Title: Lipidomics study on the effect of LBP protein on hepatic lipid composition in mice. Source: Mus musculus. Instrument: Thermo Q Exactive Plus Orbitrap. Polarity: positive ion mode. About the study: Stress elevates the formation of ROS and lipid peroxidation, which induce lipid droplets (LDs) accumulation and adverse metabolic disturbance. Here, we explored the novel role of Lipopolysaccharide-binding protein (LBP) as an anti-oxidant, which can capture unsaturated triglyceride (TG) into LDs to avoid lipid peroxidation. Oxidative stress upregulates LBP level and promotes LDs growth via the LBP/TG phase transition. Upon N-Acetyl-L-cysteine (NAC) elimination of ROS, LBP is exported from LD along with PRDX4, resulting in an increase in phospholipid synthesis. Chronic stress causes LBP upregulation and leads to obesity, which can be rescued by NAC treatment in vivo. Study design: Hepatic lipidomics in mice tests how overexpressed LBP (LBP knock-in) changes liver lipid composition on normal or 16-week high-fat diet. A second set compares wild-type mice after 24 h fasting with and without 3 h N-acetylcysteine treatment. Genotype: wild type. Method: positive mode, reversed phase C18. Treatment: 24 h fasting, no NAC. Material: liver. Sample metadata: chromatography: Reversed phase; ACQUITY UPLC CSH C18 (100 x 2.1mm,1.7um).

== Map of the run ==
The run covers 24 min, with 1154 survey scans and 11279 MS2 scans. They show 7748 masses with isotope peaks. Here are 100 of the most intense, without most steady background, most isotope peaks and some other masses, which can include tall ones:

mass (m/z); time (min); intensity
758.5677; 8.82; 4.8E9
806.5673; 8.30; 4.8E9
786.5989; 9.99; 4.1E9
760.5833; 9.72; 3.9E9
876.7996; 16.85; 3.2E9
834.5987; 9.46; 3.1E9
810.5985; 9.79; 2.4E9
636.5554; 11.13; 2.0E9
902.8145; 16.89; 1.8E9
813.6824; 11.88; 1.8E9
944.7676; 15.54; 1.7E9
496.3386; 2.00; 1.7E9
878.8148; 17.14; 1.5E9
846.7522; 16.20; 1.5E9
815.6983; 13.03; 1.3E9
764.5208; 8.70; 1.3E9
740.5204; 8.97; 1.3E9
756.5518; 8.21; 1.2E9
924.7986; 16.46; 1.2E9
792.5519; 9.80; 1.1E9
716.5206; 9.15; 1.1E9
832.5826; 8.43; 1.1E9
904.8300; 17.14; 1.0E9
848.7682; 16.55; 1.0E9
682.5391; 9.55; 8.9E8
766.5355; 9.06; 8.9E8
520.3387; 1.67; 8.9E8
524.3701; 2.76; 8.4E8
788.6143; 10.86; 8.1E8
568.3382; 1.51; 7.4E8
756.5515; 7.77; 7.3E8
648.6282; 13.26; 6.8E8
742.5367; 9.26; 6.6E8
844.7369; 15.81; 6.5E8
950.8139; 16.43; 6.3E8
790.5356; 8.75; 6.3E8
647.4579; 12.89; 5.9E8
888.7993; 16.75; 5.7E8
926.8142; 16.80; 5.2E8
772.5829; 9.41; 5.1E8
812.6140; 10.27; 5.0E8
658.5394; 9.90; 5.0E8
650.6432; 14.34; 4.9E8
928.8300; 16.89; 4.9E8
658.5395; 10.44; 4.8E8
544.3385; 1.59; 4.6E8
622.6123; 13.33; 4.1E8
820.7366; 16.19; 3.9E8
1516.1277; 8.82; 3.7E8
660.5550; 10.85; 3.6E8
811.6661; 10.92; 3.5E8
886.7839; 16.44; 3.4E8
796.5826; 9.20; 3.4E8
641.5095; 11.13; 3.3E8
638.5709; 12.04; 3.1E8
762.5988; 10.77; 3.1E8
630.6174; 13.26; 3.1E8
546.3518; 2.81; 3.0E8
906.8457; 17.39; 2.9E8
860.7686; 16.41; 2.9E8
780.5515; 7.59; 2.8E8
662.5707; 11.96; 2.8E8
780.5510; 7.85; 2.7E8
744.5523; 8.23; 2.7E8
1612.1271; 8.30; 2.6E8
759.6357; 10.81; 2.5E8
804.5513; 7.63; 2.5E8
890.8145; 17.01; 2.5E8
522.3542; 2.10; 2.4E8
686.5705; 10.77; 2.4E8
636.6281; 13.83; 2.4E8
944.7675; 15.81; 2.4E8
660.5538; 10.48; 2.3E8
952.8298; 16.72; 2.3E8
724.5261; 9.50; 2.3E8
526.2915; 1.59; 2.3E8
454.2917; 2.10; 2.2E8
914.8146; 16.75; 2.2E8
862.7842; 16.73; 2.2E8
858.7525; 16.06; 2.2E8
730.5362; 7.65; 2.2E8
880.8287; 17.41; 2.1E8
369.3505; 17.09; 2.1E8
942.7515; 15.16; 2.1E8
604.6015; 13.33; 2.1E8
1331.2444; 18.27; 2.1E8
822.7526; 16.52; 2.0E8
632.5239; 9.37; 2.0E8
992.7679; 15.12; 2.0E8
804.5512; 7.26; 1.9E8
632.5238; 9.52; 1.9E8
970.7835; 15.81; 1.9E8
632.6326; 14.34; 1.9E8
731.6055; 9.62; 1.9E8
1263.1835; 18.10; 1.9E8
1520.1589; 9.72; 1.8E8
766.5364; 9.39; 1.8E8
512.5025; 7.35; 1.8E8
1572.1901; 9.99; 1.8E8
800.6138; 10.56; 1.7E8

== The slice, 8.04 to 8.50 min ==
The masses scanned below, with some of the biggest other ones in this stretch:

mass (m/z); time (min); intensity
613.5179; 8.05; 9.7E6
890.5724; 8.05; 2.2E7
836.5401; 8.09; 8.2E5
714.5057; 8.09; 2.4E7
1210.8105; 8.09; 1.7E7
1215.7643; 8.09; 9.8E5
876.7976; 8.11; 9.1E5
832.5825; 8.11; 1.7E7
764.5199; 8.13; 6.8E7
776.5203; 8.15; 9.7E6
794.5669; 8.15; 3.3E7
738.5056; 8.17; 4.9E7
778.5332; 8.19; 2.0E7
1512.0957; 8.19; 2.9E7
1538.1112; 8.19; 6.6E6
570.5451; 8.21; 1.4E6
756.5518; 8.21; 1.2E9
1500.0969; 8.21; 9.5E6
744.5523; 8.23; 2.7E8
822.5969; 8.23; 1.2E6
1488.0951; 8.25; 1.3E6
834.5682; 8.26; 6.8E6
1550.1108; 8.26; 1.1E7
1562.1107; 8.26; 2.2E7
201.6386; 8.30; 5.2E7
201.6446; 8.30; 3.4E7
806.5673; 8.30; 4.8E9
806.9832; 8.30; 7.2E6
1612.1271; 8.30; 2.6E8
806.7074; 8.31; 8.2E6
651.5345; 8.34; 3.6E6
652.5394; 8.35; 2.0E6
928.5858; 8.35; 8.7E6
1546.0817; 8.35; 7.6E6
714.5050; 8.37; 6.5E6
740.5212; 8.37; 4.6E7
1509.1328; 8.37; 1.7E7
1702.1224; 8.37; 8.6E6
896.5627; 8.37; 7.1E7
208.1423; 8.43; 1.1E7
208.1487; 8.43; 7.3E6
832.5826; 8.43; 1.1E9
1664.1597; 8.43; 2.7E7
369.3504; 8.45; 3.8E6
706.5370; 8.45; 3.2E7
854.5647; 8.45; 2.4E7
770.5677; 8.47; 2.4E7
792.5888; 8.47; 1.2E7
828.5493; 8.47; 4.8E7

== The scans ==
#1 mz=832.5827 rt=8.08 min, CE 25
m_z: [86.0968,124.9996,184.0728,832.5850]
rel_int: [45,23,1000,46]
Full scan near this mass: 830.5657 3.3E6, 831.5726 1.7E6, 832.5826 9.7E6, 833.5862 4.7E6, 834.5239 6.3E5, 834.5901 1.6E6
C48H83NO8P+; most likely C48H82NO8P as [M+H]+. No structure assigned. Confidence 0.99. Class: Glycerophospholipids.
Peak formulas, by exact mass: 86.0968 = C5H12N+ | 184.0728 = C5H15NO4P+ | 832.5850 = C48H83NO8P+ precursor

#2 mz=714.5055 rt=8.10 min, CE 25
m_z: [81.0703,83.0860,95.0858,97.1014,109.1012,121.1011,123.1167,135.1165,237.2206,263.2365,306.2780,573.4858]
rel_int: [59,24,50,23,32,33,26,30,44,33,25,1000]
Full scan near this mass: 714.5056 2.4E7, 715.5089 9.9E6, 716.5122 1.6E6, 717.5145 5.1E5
Level 3: PE 34:3 | C39H72NO8P | [M+H]+. Sum composition; the individual chains are not resolved.
Peak formulas, by exact mass: 81.0703 = C6H9+ | 95.0858 = C7H11+ | 237.2206 = C16H29O+

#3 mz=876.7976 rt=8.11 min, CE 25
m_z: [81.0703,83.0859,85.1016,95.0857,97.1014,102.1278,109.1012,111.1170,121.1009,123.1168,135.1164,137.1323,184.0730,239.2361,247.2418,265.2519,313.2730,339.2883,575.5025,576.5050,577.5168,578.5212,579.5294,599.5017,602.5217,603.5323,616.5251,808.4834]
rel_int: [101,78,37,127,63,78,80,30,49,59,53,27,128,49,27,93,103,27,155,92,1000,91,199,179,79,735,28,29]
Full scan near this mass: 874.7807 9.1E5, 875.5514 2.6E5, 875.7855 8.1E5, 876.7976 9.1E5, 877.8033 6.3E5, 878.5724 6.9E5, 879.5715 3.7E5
Lipid: TG 52:2 (C55H102O6, [M+NH4]+).
Peak formulas, by exact mass: 81.0703 = C6H9+ | 83.0859 = C6H11+ | 95.0857 = C7H11+ | 97.1014 = C7H13+ | 102.1278 = C6H16N+ | 109.1012 = C8H13+ | 121.1009 = C9H13+ | 123.1168 = C9H15+ | 135.1164 = C10H15+ | 265.2519 = C18H33O+ | 313.2730 = C19H37O3+ | 575.5025 = C37H67O4+

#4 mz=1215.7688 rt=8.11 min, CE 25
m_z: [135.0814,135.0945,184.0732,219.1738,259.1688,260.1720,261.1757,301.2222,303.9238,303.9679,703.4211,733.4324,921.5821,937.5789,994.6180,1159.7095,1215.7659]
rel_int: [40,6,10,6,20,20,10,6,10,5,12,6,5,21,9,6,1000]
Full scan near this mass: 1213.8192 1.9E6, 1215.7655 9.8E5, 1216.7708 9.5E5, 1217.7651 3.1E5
Precursor loses C4H8 to 1159.7095. Low-mass fragments fit 135.0814 C9H11O+. No confident formula. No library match.

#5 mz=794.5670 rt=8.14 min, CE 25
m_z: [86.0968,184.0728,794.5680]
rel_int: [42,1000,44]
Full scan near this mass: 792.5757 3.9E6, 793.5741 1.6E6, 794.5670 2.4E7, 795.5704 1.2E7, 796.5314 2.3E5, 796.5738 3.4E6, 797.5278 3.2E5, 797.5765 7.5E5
C45H81NO8P+; most likely C45H80NO8P as [M+H]+. No structure assigned. Confidence 1.00. Class: Glycerophospholipids.
Peak formulas, by exact mass: 86.0968 = C5H12N+ | 184.0728 = C5H15NO4P+ | 794.5680 = C45H81NO8P+ precursor

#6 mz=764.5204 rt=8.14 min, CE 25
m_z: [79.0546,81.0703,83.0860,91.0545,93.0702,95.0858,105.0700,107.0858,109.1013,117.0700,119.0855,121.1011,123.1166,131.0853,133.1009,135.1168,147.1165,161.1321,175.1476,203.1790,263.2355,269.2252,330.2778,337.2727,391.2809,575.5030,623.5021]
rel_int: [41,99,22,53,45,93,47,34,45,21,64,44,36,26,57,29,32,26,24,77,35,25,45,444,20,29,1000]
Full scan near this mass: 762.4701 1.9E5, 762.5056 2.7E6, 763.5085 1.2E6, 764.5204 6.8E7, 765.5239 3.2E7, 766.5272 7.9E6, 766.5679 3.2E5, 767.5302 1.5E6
Level 3: PE 38:6 | C43H74NO8P | [M+H]+.
Peak formulas, by exact mass: 79.0546 = C6H7+ | 81.0703 = C6H9+ | 91.0545 = C7H7+ | 93.0702 = C7H9+ | 95.0858 = C7H11+ | 105.0700 = C8H9+ | 109.1013 = C8H13+ | 119.0855 = C9H11+ | 121.1011 = C9H13+ | 133.1009 = C10H13+ | 203.1790 = C15H23+ | 337.2727 = C21H37O3+

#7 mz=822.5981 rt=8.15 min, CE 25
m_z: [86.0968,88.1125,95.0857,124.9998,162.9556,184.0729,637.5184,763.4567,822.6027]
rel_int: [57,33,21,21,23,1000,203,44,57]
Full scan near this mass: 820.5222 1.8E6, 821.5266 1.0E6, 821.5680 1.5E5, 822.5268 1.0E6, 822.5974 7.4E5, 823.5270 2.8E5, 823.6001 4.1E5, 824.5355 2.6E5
Best ion formula, uncertain: C47H85NO8P+.
Peak formulas, by exact mass: 86.0968 = C5H12N+ | 184.0729 = C5H15NO4P+ | 822.6027 = C47H85NO8P+ precursor

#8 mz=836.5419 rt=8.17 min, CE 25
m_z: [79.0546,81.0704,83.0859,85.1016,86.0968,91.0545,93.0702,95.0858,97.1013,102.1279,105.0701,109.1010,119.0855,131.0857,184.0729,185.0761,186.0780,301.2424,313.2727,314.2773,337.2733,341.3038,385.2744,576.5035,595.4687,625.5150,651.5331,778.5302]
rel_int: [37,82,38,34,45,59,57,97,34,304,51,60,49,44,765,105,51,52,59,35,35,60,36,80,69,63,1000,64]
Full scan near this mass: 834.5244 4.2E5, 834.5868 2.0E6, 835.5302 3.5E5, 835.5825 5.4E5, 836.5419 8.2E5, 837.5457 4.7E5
Level 3: PS 40:6 | C46H78NO10P | [M+H]+.
Peak formulas, by exact mass: 81.0704 = C6H9+ | 91.0545 = C7H7+ | 93.0702 = C7H9+ | 95.0858 = C7H11+ | 102.1279 = C6H16N+ | 105.0701 = C8H9+ | 109.1010 = C8H13+ | 119.0855 = C9H11+ | 131.0857 = C10H11+ | 313.2727 = C19H37O3+ | 595.4687 = C32H68O7P+

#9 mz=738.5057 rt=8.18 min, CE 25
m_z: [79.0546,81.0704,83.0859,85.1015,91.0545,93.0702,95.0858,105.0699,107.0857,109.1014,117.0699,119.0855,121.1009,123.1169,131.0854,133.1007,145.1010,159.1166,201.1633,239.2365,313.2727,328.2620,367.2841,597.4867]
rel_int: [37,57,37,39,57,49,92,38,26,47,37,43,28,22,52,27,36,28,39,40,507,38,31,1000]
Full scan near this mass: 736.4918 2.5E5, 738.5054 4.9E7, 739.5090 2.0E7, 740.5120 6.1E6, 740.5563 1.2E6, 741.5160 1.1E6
Level 3: PE 36:5 | C41H72NO8P | [M+H]+.
Peak formulas, by exact mass: 81.0704 = C6H9+ | 91.0545 = C7H7+ | 93.0702 = C7H9+ | 95.0858 = C7H11+ | 109.1014 = C8H13+ | 119.0855 = C9H11+ | 131.0854 = C10H11+

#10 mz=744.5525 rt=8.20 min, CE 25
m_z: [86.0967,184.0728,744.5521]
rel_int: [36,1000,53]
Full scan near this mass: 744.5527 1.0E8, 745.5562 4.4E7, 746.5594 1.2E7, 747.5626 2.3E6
C41H79NO8P+; most likely C41H78NO8P as [M+H]+. No structure assigned. Confidence 1.00. Class: Glycerophospholipids.
Peak formulas, by exact mass: 184.0728 = C5H15NO4P+ | 744.5521 = C41H79NO8P+ precursor

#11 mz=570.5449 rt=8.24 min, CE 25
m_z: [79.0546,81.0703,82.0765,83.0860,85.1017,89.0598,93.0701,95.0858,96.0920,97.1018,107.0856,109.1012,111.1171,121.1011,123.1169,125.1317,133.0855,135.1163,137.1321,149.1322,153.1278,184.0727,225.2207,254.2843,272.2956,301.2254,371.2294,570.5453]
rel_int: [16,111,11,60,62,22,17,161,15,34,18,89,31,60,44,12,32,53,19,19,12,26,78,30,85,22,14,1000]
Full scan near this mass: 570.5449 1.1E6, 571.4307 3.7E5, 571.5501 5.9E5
Best ion formula, uncertain: C35H72NO4+. The call may need more than this one scan. Confidence 0.80.
Peak formulas, by exact mass: 79.0546 = C6H7+ | 81.0703 = C6H9+ | 83.0860 = C6H11+ | 85.1017 = C6H13+ | 93.0701 = C7H9+ | 95.0858 = C7H11+ | 97.1018 = C7H13+ | 107.0856 = C8H11+ | 109.1012 = C8H13+ | 111.1171 = C8H15+ | 121.1011 = C9H13+ | 123.1169 = C9H15+ | 125.1317 = C9H17+ | 135.1163 = C10H15+ | 137.1321 = C10H17+ | 149.1322 = C11H17+ | 153.1278 = C10H17O+ | 225.2207 = C15H29O+ | 254.2843 = C17H36N+ | 272.2956 = C17H38NO+ | 570.5453 = C35H72NO4+ precursor

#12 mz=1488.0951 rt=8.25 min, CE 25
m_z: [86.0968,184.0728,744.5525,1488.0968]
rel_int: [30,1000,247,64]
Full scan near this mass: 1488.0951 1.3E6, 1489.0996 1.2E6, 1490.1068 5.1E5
Best ion formula, uncertain: C82H157N2O16P2+.
Peak formulas, by exact mass: 184.0728 = C5H15NO4P+ | 1488.0968 = C82H157N2O16P2+ precursor

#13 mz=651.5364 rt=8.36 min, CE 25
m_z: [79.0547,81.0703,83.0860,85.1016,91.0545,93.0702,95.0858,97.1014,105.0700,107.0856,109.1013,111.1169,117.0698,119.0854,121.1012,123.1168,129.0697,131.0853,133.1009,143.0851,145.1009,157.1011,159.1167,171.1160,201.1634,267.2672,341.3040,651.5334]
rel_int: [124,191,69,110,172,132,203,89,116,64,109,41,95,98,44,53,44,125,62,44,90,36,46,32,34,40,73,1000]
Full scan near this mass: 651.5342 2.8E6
C43H71O4+; most likely C43H72O5 as [M+H-H2O]+. No structure assigned. Confidence 0.93. Class: Glycerolipids.
Peak formulas, by exact mass: 79.0547 = C6H7+ | 81.0703 = C6H9+ | 83.0860 = C6H11+ | 85.1016 = C6H13+ | 91.0545 = C7H7+ | 93.0702 = C7H9+ | 95.0858 = C7H11+ | 97.1014 = C7H13+ | 105.0700 = C8H9+ | 107.0856 = C8H11+ | 109.1013 = C8H13+ | 111.1169 = C8H15+ | 117.0698 = C9H9+ | 119.0854 = C9H11+ | 121.1012 = C9H13+ | 123.1168 = C9H15+ | 129.0697 = C10H9+ | 131.0853 = C10H11+ | 133.1009 = C10H13+ | 143.0851 = C11H11+ | 145.1009 = C11H13+ | 157.1011 = C12H13+ | 159.1167 = C12H15+ | 201.1634 = C15H21+ | 341.3040 = C21H41O3+ | 651.5334 = C43H71O4+ precursor

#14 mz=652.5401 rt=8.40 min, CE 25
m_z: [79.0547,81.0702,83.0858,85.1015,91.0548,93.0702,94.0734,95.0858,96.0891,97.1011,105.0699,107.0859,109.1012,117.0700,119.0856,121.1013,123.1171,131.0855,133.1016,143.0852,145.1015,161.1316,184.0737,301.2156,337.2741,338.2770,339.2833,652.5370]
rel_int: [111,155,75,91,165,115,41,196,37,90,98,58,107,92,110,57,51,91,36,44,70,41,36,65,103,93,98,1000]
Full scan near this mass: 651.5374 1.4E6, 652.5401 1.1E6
Low-mass fragments fit 145.1015 C11H13+, 143.0852 C11H11+, 133.1016 C10H13+, 131.0855 C10H11+, 123.1171 C9H15+, 121.1013 C9H13+, 119.0856 C9H11+, 117.0700 C9H9+, 109.1012 C8H13+, 107.0859 C8H11+, 105.0699 C8H9+, 97.1011 C7H13+, 95.0858 C7H11+, 93.0702 C7H9+, 91.0548 C7H7+, 85.1015 C6H13+, 83.0858 C6H11+, 81.0702 C6H9+, 79.0547 C6H7+. Often a marker: 91.0548 (benzyl or tropylium); isomers are possible. No confident formula. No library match.

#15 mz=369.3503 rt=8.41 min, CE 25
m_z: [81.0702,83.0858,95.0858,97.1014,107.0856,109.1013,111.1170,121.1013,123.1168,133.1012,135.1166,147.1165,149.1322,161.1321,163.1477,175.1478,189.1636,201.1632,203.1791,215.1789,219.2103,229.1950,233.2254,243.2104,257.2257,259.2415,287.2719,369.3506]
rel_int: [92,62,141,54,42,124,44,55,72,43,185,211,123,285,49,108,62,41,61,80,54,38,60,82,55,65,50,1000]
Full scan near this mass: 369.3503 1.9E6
Ion formula C27H45+; adduct and structure open. Confidence 1.00. Class: Steroids and steroid derivatives.
Peak formulas, by exact mass: 81.0702 = C6H9+ | 83.0858 = C6H11+ | 95.0858 = C7H11+ | 97.1014 = C7H13+ | 107.0856 = C8H11+ | 109.1013 = C8H13+ | 111.1170 = C8H15+ | 121.1013 = C9H13+ | 123.1168 = C9H15+ | 133.1012 = C10H13+ | 135.1166 = C10H15+ | 147.1165 = C11H15+ | 149.1322 = C11H17+ | 161.1321 = C12H17+ | 163.1477 = C12H19+ | 175.1478 = C13H19+ | 189.1636 = C14H21+ | 201.1632 = C15H21+ | 203.1791 = C15H23+ | 215.1789 = C16H23+ | 219.2103 = C16H27+ | 229.1950 = C17H25+ | 243.2104 = C18H27+ | 257.2257 = C19H29+ | 259.2415 = C19H31+ | 369.3506 = C27H45+ precursor

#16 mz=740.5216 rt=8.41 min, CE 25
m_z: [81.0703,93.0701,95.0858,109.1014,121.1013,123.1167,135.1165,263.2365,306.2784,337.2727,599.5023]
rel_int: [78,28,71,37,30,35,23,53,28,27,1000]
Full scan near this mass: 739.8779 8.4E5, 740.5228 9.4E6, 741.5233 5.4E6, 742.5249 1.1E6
PE 36:4, C41H74NO8P, [M+H]+; phosphatidylethanolamine by its class-specific fragments.
Peak formulas, by exact mass: 81.0703 = C6H9+ | 95.0858 = C7H11+ | 263.2365 = C18H31O+ | 599.5023 = C39H67O4+

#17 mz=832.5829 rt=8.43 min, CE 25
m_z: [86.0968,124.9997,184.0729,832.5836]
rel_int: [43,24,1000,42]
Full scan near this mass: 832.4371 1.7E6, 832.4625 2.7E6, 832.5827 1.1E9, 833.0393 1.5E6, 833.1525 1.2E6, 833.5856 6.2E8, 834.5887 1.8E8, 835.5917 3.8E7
C48H83NO8P+; most likely C48H82NO8P as [M+H]+. No structure assigned. Confidence 0.99. Class: Glycerophospholipids.
Peak formulas, by exact mass: 86.0968 = C5H12N+ | 184.0729 = C5H15NO4P+ | 832.5836 = C48H83NO8P+ precursor

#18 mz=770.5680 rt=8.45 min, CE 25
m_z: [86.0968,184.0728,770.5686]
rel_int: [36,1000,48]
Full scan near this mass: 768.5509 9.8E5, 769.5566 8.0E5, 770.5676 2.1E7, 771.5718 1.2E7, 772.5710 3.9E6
Ion formula C43H81NO8P+; adduct and structure open. Confidence 0.99. Class: Glycerophospholipids.
Peak formulas, by exact mass: 184.0728 = C5H15NO4P+ | 770.5686 = C43H81NO8P+ precursor

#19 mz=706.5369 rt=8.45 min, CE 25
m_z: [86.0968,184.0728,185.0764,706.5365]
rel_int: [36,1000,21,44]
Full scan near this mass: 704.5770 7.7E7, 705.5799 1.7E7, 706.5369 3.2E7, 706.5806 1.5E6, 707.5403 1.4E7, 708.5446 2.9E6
phosphatidylcholine; PC 30:0; C38H76NO8P; [M+H]+. Only the total of carbons and double bonds is known.
Peak formulas, by exact mass: 184.0728 = C5H15NO4P+ | 706.5365 = C38H77NO8P+ precursor

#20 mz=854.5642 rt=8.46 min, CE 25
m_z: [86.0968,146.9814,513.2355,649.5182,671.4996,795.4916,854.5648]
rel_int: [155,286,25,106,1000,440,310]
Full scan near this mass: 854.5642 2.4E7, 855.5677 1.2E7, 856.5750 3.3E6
Elutes with scan 17, and the two masses fit one molecule, C48H82NO8P, as [M+H]+ there and [M+Na]+ here. The ion is then C48H82NNaO8P+.
Peak formulas, by exact mass: 86.0968 = C5H12N+ | 146.9814 = C2H5NaO4P+ | 795.4916 = C45H73NaO8P+ | 854.5648 = C48H82NNaO8P+ precursor

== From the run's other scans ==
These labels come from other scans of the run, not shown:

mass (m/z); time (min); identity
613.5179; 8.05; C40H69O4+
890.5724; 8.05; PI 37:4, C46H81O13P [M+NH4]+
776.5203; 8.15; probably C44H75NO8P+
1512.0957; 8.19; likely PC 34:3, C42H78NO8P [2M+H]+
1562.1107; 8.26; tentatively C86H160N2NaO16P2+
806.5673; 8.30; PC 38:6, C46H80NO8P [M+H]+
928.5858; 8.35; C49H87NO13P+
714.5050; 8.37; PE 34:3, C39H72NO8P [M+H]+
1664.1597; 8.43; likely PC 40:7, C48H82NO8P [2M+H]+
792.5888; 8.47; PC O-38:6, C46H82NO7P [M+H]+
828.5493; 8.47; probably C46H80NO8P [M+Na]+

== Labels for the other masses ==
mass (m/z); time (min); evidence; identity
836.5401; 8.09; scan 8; PS 40:6, C46H78NO10P [M+H]+
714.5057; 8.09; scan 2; PE 34:3, C39H72NO8P [M+H]+
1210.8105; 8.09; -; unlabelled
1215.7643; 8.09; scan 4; unlabelled
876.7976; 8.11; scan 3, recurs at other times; TG 52:2, C55H102O6 [M+NH4]+ (perhaps background, or a peak's tail)
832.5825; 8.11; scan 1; probably C48H82NO8P [M+H]+
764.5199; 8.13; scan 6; PE 38:6, C43H74NO8P [M+H]+
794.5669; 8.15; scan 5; probably C45H80NO8P [M+H]+
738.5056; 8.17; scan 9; PE 36:5, C41H72NO8P [M+H]+
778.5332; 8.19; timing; probably [M+Na]+ of the molecule that gives 1512.0957 (likely PC 34:3)
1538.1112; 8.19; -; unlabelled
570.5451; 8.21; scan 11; tentatively C35H72NO4+
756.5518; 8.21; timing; probably [M+H]+ of the molecule that gives 1512.0957 (likely PC 34:3)
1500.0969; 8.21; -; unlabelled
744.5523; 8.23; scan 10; probably C41H78NO8P [M+H]+
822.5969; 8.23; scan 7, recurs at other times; tentatively C47H85NO8P+ (perhaps background, or a peak's tail)
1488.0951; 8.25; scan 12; tentatively C82H157N2O16P2+
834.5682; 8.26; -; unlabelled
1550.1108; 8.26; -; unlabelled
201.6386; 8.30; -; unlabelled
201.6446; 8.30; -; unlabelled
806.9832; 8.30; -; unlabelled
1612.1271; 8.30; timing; probably [2M+H]+ of the molecule that gives 806.5673 (PC 38:6)
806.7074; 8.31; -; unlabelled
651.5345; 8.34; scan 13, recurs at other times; probably C43H72O5 [M+H-H2O]+ (perhaps background, or a peak's tail)
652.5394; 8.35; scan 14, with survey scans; probably an isotope peak of 651.5345
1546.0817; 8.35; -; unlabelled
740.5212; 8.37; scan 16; PE 36:4, C41H74NO8P [M+H]+
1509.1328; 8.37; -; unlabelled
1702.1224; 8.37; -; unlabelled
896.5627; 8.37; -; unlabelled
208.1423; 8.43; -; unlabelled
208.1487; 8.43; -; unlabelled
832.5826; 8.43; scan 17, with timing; probably [M+H]+ of the molecule that gives 1664.1597 (likely PC 40:7)
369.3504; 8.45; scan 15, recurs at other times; C27H45+ (perhaps background, or a peak's tail)
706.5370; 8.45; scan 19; PC 30:0, C38H76NO8P [M+H]+
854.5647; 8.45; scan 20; probably C48H82NO8P [M+Na]+
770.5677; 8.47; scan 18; C43H81NO8P+

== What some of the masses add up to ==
- At 8.19 min, 3 masses probably come from one molecule, likely PC 34:3 (C42H78NO8P): 1512.0957 [2M+H]+, 756.5518 [M+H]+ and 778.5332 [M+Na]+.
- At 8.30 min, 2 masses probably come from one molecule, PC 38:6 (C46H80NO8P): 806.5673 [M+H]+ and 1612.1271 [2M+H]+.
- At 8.43 min, 2 masses probably come from one molecule, likely PC 40:7 (C48H82NO8P): 1664.1597 [2M+H]+ and 832.5826 [M+H]+.